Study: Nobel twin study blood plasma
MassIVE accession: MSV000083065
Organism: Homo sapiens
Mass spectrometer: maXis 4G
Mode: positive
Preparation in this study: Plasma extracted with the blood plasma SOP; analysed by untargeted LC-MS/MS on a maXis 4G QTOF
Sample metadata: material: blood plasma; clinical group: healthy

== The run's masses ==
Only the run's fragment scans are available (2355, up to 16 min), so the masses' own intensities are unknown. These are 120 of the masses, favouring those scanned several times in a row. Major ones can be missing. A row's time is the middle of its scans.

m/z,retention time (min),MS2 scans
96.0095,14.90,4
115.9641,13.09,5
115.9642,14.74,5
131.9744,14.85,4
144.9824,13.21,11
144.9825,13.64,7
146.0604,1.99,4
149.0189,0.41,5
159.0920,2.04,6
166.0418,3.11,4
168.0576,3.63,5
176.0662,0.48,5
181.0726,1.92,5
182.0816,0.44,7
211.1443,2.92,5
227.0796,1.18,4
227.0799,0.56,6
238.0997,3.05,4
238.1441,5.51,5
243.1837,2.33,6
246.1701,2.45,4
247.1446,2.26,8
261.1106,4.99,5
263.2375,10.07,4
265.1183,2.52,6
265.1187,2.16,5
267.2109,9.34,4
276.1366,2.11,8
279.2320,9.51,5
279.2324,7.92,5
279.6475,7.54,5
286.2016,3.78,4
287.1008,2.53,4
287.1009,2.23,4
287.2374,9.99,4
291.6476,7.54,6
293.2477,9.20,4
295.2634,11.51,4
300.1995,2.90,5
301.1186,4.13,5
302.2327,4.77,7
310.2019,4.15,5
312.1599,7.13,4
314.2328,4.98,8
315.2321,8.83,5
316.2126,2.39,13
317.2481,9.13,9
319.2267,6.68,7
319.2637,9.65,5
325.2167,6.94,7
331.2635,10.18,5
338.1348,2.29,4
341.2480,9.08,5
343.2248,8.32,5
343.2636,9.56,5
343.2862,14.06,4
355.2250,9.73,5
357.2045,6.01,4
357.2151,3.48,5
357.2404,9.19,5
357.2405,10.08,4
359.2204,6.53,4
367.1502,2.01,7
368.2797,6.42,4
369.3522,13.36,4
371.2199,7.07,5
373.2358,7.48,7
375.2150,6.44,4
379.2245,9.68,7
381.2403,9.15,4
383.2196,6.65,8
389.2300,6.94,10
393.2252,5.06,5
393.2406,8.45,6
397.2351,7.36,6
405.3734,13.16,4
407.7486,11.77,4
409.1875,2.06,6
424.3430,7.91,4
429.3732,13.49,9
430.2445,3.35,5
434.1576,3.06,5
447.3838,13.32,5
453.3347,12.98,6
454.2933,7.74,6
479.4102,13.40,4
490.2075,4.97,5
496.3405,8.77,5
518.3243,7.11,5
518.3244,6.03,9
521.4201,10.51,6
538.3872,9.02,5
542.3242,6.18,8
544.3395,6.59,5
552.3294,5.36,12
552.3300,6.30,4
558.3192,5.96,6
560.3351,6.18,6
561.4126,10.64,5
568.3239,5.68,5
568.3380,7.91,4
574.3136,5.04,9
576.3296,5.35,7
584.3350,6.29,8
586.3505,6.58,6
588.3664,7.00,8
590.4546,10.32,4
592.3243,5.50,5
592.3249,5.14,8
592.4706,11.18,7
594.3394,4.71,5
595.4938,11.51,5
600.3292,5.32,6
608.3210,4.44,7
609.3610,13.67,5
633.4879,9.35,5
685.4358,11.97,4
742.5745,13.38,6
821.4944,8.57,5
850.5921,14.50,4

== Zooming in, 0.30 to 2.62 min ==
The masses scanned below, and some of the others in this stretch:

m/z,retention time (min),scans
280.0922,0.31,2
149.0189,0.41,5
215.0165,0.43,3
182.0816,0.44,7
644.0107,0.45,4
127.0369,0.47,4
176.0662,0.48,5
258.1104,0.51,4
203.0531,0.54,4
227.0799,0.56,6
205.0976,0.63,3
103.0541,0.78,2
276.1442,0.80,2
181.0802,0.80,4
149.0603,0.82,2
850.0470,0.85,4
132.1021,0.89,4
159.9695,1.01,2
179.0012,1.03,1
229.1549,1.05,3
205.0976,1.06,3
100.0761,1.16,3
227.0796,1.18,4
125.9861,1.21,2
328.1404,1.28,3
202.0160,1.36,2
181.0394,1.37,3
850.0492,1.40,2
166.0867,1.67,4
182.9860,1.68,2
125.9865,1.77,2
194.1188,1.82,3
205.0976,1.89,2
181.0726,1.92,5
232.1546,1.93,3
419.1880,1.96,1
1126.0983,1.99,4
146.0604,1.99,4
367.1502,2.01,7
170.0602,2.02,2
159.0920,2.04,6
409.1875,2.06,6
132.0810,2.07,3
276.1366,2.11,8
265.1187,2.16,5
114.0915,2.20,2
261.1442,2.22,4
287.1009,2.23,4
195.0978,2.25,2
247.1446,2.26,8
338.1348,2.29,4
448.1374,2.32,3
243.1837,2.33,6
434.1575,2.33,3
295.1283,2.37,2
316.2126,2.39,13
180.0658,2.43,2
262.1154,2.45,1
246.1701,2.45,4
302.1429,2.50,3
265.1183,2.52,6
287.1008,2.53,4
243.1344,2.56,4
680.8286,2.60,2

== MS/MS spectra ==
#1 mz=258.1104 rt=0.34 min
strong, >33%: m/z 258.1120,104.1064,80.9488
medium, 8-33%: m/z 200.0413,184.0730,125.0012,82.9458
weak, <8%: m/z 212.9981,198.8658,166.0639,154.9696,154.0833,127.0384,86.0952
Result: Ion formula probably C8H21NO6P+. This scan alone may not settle the call.
Annotated peaks: 104.1064 C5H14NO+; 127.0384 C6H7O3+; 166.0639 C5H13NO3P+ (loss of C3H8O3); 184.0730 C5H15NO4P+ (loss of C3H6O2); 258.1120 precursor

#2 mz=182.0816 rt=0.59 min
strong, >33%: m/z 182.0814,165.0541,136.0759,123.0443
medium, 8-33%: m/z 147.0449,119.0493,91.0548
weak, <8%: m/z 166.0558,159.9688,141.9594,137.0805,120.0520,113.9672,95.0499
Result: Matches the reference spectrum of Tyrosine. Formula C9H11NO3, ion [M+H]+, structure NC(Cc1ccc(O)cc1)C(=O)O.
Annotated peaks: 91.0548 C7H7+ (loss of C2H5NO3); 95.0499 C6H7O+ (loss of C3H5NO2); 119.0493 C8H7O+ (loss of CH5NO2); 123.0443 C7H7O2+ (loss of C2H5NO); 136.0759 C8H10NO+ (loss of CH2O2); 147.0449 C9H7O2+ (loss of H2O + NH3); 165.0541 C9H9O3+ (loss of NH3); 182.0814 precursor

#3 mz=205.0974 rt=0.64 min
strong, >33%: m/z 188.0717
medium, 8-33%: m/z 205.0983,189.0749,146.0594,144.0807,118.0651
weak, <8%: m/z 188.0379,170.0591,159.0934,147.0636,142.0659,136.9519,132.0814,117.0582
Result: [M+H]+, C11H12N2O2, c12ccccc1c(CC(N)C(=O)O)c[nH]2, Tryptophan [level 2] The isomer O=C(O)CNCc1c[nH]c2ccccc12 fits about as well.
Annotated peaks: 118.0651 C8H8N+ (loss of C3H5NO2); 132.0814 C9H10N+ (loss of C2H3NO2); 142.0659 C10H8N+ (loss of CH5NO2); 144.0807 C10H10N+ (loss of CH3NO2); 146.0594 C9H8NO+ (loss of C2H5NO); 188.0717 C11H10NO2+ (loss of NH3); 205.0983 precursor

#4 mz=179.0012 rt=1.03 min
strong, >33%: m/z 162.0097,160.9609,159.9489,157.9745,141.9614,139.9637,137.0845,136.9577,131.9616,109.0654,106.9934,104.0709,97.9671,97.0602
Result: Likely inorganic or metal-containing ion.

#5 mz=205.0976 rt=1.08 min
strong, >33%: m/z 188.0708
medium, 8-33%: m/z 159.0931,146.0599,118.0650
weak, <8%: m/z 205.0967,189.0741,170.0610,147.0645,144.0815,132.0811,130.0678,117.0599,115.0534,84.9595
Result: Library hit: Tryptophan; C11H12N2O2; [M+H]+; c1ccc2[nH]cc(CC(N)C(=O)O)c2c1. Could also be O=C(O)CNCc1c[nH]c2ccccc12.
Annotated peaks: 118.0650 C8H8N+ (loss of C3H5NO2); 132.0811 C9H10N+ (loss of C2H3NO2); 144.0815 C10H10N+ (loss of CH3NO2); 146.0599 C9H8NO+ (loss of C2H5NO); 170.0610 C11H8NO+ (loss of H2O + NH3); 188.0708 C11H10NO2+ (loss of NH3); 205.0967 precursor

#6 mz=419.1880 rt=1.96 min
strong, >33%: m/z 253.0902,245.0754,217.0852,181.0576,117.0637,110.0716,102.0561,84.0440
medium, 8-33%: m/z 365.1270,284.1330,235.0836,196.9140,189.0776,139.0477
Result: Fragments with one fitting formula: 110.0716 C5H8N3+, 84.0440 C4H6NO+. Often a marker: 110.0716 (histidine immonium), 84.0440 (glutamate or glutamine fragment); isomers are possible.

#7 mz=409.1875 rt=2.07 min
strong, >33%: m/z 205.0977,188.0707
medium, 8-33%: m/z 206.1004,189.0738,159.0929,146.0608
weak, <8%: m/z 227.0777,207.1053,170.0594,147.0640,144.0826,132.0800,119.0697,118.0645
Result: Ion formula C22H25N4O4+; adduct and structure open. Likely class: Indoles and derivatives.
Annotated peaks: 118.0645 C8H8N+; 146.0608 C9H8NO+; 159.0929 C10H11N2+; 188.0707 C11H10NO2+; 205.0977 C11H13N2O2+

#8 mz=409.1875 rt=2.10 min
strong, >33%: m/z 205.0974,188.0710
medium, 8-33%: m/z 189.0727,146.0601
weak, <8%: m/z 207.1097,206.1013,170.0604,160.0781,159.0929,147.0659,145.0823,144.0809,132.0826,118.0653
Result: Ion formula C22H25N4O4+; adduct and structure open.
Annotated peaks: 118.0653 C8H8N+; 144.0809 C10H10N+; 146.0601 C9H8NO+; 159.0929 C10H11N2+; 170.0604 C11H8NO+; 188.0710 C11H10NO2+; 205.0974 C11H13N2O2+

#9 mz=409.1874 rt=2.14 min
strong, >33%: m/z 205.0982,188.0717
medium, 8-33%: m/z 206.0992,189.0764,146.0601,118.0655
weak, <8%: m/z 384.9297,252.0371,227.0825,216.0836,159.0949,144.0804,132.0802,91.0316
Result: Ion formula C22H25N4O4+; adduct and structure open.
Annotated peaks: 118.0655 C8H8N+; 144.0804 C10H10N+; 146.0601 C9H8NO+; 188.0717 C11H10NO2+; 205.0982 C11H13N2O2+

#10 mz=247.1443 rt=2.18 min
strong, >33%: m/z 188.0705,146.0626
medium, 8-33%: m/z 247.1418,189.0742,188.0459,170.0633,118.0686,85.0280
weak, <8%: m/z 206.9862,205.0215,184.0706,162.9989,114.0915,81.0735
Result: Ion formula C14H19N2O2+; adduct and structure open.
Annotated peaks: 85.0280 C4H5O2+; 114.0915 C6H12NO+; 188.0705 C11H10NO2+ (loss of C3H9N); 247.1418 precursor

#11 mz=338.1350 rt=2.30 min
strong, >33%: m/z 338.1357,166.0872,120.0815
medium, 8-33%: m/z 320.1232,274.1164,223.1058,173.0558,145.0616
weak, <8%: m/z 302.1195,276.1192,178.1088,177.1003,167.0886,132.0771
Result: C15H20N3O6+; most likely C15H19N3O6 as [M+H]+. No structure assigned.
Ranked candidates for C15H19N3O6 [M+H]+: Asp-Gly-Phe, NC(CC(=O)O)C(=O)NCC(=O)NC(Cc1ccccc1)C(=O)O (0.61); none of these (0.39)
Annotated peaks: 120.0815 C8H10N+; 132.0771 C4H10N3O2+; 145.0616 C5H9N2O3+; 166.0872 C9H12NO2+; 173.0558 C6H9N2O4+; 274.1164 C11H18N2O6+•; 338.1357 precursor

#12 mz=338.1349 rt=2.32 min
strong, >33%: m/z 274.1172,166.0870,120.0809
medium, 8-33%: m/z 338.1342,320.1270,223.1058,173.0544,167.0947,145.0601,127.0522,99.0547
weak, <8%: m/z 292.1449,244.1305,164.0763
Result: C15H20N3O6+; most likely C15H19N3O6 as [M+H]+. No structure assigned.
Ranked candidates for C15H19N3O6 [M+H]+: Asp-Gly-Phe, NC(CC(=O)O)C(=O)NCC(=O)NC(Cc1ccccc1)C(=O)O (0.61); none of these (0.39)
Annotated peaks: 99.0547 C4H7N2O+; 120.0809 C8H10N+; 145.0601 C5H9N2O3+; 166.0870 C9H12NO2+; 167.0947 C9H13NO2+•; 274.1172 C11H18N2O6+•; 338.1342 precursor

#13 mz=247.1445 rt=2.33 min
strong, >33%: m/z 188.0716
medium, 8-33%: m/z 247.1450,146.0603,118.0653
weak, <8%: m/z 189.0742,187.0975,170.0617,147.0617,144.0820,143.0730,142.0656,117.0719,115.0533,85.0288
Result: Ion formula C14H19N2O2+; adduct and structure open.
Annotated peaks: 85.0288 C4H5O2+; 118.0653 C8H8N+; 144.0820 C10H10N+; 146.0603 C9H8NO+; 188.0716 C11H10NO2+ (loss of C3H9N); 247.1450 precursor

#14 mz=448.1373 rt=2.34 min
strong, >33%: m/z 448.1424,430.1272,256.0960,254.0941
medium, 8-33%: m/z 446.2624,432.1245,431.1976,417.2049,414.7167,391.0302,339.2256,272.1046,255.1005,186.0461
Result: Ion formula probably C23H23NNaO7+.

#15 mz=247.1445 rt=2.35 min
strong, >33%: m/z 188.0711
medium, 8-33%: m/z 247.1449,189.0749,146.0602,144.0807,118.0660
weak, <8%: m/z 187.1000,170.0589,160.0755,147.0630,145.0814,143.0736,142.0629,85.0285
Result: Ion formula C14H19N2O2+; adduct and structure open.
Annotated peaks: 118.0660 C8H8N+; 144.0807 C10H10N+; 146.0602 C9H8NO+; 188.0711 C11H10NO2+ (loss of C3H9N); 247.1449 precursor

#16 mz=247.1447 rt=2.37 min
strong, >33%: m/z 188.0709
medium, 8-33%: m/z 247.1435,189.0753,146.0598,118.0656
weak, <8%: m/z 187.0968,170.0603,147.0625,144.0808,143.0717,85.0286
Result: Ion formula C14H19N2O2+; adduct and structure open. Likely class: Carboxylic acids and derivatives.
Annotated peaks: 118.0656 C8H8N+; 144.0808 C10H10N+; 146.0598 C9H8NO+; 188.0709 C11H10NO2+ (loss of C3H9N); 247.1435 precursor

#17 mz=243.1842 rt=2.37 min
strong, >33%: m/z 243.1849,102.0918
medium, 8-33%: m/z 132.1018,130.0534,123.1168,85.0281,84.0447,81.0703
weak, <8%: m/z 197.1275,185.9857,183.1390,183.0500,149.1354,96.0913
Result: Fragments with one fitting formula: 123.1168 C9H15+, 81.0703 C6H9+.

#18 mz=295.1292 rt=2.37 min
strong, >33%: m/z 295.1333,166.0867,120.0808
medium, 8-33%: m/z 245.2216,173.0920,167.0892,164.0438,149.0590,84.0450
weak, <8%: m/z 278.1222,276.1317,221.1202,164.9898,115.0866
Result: Tentatively Glutamylphenylalanine, NC(CCC(=O)NC(Cc1ccccc1)C(=O)O)C(=O)O (C14H18N2O5, [M+H]+).
Ranked candidates for C14H18N2O5 [M+H]+: Glutamylphenylalanine, NC(CCC(=O)NC(Cc1ccccc1)C(=O)O)C(=O)O (0.56); CC(=O)NC(CO)C(=O)NC(Cc1ccccc1)C(=O)O (0.05); none of these (0.39)
Annotated peaks: 84.0450 C4H6NO+; 115.0866 C5H11N2O+; 120.0808 C8H10N+; 149.0590 C9H9O2+; 166.0867 C9H12NO2+; 173.0920 C7H13N2O3+

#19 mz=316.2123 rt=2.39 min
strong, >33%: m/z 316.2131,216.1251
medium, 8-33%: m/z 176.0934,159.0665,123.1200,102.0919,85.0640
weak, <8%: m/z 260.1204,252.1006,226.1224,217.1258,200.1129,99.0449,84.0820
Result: Ion formula C16H30NO5+; adduct and structure open. This scan alone may not settle the call.

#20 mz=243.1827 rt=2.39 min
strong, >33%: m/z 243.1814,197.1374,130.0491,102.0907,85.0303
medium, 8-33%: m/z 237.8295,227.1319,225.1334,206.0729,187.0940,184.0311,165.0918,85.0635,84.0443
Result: Fragments with one fitting formula: 84.0443 C4H6NO+. Often a marker: 84.0443 (glutamate or glutamine fragment); isomers are possible.

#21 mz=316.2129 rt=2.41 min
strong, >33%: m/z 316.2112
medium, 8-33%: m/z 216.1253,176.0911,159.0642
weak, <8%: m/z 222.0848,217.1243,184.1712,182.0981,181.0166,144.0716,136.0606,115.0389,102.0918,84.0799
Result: Ion formula C16H30NO5+; adduct and structure open. This scan alone may not settle the call.

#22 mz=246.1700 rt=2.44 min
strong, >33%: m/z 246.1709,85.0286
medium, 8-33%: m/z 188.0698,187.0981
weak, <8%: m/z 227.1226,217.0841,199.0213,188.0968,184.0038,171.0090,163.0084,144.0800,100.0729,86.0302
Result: Ion formula C12H24NO4+; adduct and structure open.
Annotated peaks: 85.0286 C4H5O2+; 144.0800 C10H10N+; 246.1709 precursor

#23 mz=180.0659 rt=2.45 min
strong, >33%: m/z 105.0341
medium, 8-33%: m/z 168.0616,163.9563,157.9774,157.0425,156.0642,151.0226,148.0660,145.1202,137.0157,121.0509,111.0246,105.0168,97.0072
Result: Ion formula probably C9H10NO3+.
Annotated peaks: 105.0341 C7H5O+ (loss of C2H5NO2)

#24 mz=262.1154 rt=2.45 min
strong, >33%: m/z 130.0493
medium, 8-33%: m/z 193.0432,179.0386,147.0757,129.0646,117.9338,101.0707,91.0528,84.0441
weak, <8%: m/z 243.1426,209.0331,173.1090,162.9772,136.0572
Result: Fragments with one fitting formula: 101.0707 C4H9N2O+, 84.0441 C4H6NO+. Often a marker: 84.0441 (glutamate or glutamine fragment); isomers are possible.

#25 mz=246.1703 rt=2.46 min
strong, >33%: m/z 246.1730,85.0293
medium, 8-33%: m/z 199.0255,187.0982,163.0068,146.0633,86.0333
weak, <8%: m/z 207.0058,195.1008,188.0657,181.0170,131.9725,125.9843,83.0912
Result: Unknown.

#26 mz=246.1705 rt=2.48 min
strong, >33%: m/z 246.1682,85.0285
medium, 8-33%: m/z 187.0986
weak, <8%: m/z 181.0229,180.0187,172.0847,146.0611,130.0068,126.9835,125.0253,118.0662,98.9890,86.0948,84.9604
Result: Fragments with one fitting formula: 85.0285 C4H5O2+.

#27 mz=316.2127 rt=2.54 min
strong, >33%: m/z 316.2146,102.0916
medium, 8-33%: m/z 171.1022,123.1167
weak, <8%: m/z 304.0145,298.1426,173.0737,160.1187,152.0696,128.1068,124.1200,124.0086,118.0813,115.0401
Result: Tentative formulas, best first: C16H30NO5+, score 0.50. If right, neutral C16H29NO5, [M+H]+. If C16H30NO5+: fragments: 171.1022 C9H15O3+, 128.1068 C7H14NO+, 123.1167 C9H15+, 115.0401 C5H7O3+, 102.0916 C5H12NO+.

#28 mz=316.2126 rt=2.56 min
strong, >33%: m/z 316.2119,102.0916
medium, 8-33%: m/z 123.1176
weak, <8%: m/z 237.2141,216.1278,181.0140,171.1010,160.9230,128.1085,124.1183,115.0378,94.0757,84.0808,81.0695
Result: C16H30NO5+; most likely C16H29NO5 as [M+H]+. No structure assigned. This scan alone may not settle the call.
Ranked candidates for C16H29NO5 [M+H]+: COC(=O)CCC(=O)OCCN1C(C)(C)CC(O)CC1(C)C (0.16); none of these (0.84)
Annotated peaks: 81.0695 C6H9+; 84.0808 C5H10N+; 102.0916 C5H12NO+; 123.1176 C9H15+; 171.1010 C9H15O3+; 316.2119 precursor

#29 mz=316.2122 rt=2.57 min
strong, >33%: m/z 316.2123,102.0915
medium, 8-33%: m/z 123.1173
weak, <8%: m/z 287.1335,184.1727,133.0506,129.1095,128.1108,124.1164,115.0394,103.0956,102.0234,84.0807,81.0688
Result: C16H30NO5+; most likely C16H29NO5 as [M+H]+. No structure assigned.
Ranked candidates for C16H29NO5 [M+H]+: COC(=O)CCC(=O)OCCN1C(C)(C)CC(O)CC1(C)C (0.09); CC1(C)CC(OC(=O)CCCC(=O)O)CC(C)(C)N1CCO (in silico) (0.03); COC(=O)CCC(=O)OC1CC(C)(C)N(CCO)C(C)(C)C1 (in silico) (0.03); none of these (0.85)
Annotated peaks: 102.0915 C5H12NO+; 115.0394 C5H7O3+; 123.1173 C9H15+; 316.2123 precursor

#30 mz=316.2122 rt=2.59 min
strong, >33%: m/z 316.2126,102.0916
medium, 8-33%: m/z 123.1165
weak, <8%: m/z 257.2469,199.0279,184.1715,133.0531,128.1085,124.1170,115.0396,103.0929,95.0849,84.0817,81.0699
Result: C16H30NO5+; most likely C16H29NO5 as [M+H]+. No structure assigned.
Ranked candidates for C16H29NO5 [M+H]+: COC(=O)CCC(=O)OCCN1C(C)(C)CC(O)CC1(C)C (0.09); CC1(C)CC(OC(=O)CCCC(=O)O)CC(C)(C)N1CCO (in silico) (0.03); COC(=O)CCC(=O)OC1CC(C)(C)N(CCO)C(C)(C)C1 (in silico) (0.03); none of these (0.85)
Annotated peaks: 81.0699 C6H9+; 102.0916 C5H12NO+; 115.0396 C5H7O3+; 123.1165 C9H15+; 316.2126 precursor

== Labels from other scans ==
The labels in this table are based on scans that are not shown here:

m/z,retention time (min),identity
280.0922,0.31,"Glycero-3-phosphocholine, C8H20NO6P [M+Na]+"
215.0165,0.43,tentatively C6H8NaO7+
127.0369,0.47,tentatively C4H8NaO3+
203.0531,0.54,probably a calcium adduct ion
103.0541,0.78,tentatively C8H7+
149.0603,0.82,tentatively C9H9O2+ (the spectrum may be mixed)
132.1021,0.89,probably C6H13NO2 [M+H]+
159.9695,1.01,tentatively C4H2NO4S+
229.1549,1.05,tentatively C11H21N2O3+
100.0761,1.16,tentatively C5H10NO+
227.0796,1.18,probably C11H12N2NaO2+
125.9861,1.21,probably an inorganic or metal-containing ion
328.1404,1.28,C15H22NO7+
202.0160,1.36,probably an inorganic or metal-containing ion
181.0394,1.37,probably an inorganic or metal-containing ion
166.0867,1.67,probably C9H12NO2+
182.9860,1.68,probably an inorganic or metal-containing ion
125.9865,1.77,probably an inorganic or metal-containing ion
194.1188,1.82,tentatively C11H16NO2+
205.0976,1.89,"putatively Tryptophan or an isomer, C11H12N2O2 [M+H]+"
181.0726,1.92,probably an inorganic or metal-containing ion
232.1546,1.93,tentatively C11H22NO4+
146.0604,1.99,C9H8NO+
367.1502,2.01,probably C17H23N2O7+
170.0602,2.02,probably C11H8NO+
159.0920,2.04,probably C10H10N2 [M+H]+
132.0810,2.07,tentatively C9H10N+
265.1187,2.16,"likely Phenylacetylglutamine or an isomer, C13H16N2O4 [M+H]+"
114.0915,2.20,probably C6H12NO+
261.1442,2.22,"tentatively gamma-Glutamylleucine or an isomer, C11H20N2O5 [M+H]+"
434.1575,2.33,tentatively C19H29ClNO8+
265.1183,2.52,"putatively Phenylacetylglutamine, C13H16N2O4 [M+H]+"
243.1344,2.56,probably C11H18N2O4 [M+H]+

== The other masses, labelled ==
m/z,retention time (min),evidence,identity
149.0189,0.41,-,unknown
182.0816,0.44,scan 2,"putatively Tyrosine, C9H11NO3 [M+H]+"
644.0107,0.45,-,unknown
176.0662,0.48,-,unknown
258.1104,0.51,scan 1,tentatively C8H21NO6P+
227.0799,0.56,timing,probably [M+Na]+ of the molecule that gives 205.0976 (putatively Tryptophan or an isomer)
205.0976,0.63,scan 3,"putatively Tryptophan or an isomer, C11H12N2O2 [M+H]+"
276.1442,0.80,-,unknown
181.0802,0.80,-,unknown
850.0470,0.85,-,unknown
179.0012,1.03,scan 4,probably an inorganic or metal-containing ion
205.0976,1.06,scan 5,"putatively Tryptophan or an isomer, C11H12N2O2 [M+H]+"
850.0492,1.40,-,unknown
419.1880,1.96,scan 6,unknown
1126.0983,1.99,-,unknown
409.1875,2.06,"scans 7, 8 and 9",C22H25N4O4+
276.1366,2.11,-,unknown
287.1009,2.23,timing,probably [M+Na]+ of the molecule that gives 265.1187 (likely Phenylacetylglutamine or an isomer)
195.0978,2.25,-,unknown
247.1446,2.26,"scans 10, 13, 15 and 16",C14H19N2O2+
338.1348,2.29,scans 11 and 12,probably C15H19N3O6 [M+H]+
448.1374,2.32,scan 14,tentatively C23H23NNaO7+
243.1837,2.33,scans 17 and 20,unknown
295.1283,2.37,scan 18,"tentatively Glutamylphenylalanine, C14H18N2O5 [M+H]+"
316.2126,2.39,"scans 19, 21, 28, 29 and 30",probably C16H29NO5 [M+H]+
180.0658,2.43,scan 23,tentatively C9H10NO3+
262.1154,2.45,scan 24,unknown
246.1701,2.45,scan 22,C12H24NO4+
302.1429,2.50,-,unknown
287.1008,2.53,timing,probably [M+Na]+ of the molecule that gives 265.1183 (putatively Phenylacetylglutamine)
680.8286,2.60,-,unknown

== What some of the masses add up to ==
- At 0.63 min, 2 masses probably come from one molecule, putatively Tryptophan or an isomer (C11H12N2O2): 205.0976 [M+H]+ and 227.0799 [M+Na]+.
- At 2.16 min, 2 masses probably come from one molecule, likely Phenylacetylglutamine or an isomer (C13H16N2O4): 265.1187 [M+H]+ and 287.1009 [M+Na]+.
- At 2.52 min, 2 masses probably come from one molecule, putatively Phenylacetylglutamine (C13H16N2O4): 265.1183 [M+H]+ and 287.1008 [M+Na]+.